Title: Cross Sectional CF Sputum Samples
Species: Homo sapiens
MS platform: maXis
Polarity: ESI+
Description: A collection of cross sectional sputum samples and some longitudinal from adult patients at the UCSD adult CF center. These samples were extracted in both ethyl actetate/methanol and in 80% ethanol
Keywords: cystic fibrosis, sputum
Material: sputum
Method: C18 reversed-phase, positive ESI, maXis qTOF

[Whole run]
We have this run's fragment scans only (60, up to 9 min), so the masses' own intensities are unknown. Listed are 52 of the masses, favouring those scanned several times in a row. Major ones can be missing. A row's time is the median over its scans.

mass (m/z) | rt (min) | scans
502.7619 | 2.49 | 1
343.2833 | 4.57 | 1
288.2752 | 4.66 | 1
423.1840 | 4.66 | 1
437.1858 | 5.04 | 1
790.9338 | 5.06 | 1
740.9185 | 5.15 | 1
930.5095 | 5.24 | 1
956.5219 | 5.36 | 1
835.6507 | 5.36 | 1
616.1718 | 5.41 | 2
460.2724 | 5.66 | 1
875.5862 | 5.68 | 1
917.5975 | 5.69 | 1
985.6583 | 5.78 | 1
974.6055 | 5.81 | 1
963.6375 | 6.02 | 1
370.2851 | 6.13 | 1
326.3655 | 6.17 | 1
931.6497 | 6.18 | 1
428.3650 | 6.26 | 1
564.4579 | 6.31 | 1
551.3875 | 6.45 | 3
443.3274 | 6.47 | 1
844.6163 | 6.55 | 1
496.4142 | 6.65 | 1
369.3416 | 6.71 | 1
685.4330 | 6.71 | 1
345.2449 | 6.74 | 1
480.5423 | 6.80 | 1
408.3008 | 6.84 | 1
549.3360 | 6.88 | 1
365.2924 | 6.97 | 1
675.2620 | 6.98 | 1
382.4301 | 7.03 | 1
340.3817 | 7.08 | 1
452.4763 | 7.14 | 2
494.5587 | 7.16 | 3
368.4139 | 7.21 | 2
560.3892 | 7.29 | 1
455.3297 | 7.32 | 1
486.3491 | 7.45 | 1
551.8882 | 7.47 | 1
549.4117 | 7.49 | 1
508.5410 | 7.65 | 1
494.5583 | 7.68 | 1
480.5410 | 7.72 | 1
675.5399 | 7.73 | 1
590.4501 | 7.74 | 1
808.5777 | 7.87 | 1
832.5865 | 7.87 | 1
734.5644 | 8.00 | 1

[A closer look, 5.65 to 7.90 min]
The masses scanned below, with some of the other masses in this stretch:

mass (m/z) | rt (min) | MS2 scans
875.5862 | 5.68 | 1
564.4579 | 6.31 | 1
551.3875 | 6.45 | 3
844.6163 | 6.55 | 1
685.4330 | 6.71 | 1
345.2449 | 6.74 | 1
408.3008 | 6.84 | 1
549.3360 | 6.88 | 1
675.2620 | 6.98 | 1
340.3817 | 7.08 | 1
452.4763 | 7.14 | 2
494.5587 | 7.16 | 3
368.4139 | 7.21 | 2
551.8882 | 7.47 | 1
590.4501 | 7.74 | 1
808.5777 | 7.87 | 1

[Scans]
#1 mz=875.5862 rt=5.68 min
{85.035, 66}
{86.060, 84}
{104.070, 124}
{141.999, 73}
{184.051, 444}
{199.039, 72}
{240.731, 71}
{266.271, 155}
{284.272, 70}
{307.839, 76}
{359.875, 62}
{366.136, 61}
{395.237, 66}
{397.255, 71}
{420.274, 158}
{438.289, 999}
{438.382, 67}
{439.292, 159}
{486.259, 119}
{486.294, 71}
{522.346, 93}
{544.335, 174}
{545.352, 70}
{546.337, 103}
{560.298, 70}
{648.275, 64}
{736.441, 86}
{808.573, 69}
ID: Small ions: 104.070 C4H10NO2+, 86.060 C4H8NO+. No confident formula. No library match.

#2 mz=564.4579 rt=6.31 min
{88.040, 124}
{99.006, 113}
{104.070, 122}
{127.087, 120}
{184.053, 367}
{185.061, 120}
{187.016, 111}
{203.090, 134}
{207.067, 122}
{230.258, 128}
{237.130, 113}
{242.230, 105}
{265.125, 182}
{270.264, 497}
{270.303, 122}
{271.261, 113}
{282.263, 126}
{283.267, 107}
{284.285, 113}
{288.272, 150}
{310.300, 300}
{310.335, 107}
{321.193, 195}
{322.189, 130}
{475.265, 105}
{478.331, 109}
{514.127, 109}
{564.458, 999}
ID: Small ions: 127.087 C6H11N2O+, 104.070 C4H10NO2+, 88.040 C3H6NO2+. No confident formula. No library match.

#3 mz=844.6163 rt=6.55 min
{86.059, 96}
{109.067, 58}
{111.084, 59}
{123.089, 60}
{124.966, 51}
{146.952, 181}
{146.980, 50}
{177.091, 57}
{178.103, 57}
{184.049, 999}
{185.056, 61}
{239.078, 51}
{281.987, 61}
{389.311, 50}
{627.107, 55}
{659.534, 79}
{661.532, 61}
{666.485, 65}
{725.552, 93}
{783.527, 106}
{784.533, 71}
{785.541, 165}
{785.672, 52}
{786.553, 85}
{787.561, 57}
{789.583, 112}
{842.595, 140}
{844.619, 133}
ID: Best ion formula, uncertain: C46H86NO12+. This ion alone may not settle the call. Some main peaks are unassigned, so the spectrum may be mixed.

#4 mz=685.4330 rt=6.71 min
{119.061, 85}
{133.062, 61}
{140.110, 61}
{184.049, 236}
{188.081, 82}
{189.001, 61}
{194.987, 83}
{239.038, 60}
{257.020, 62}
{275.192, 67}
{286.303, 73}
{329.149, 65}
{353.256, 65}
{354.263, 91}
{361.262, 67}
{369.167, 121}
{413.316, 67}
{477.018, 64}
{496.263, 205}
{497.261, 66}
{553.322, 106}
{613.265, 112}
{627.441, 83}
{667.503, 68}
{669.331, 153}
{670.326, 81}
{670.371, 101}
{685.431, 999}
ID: Best ion formula, uncertain: C42H63NaO4P+. This ion alone may not settle the call.

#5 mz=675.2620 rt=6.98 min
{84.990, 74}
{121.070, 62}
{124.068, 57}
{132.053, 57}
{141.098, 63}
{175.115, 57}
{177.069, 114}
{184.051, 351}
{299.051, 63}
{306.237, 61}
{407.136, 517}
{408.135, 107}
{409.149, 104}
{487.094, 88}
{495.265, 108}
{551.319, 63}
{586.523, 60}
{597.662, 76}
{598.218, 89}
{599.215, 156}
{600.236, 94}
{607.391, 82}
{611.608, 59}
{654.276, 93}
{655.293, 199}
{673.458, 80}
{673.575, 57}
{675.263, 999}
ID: Best ion formula, uncertain: C32H44NaO14+.

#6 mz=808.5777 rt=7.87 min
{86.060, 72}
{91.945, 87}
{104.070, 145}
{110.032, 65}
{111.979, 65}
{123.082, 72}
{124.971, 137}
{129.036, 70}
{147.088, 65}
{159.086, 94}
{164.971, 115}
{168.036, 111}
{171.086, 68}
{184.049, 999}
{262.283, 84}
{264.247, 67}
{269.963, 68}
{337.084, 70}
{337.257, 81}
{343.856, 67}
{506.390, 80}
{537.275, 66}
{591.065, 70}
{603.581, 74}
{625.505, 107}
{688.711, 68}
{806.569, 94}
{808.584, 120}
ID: Small ions: 104.070 C4H10NO2+, 86.060 C4H8NO+. No confident formula. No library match.

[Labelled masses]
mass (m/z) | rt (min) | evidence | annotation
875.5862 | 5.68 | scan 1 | unlabelled
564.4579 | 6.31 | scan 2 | unlabelled
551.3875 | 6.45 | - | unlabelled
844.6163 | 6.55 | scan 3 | tentatively C46H86NO12+ (the spectrum may be mixed)
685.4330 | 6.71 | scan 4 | tentatively C42H63NaO4P+
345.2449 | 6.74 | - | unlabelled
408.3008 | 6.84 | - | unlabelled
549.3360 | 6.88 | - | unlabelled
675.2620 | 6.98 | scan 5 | tentatively C32H44NaO14+
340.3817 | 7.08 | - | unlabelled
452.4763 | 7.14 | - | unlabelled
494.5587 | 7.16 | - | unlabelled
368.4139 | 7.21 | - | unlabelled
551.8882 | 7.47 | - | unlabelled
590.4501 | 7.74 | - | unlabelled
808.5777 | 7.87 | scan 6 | unlabelled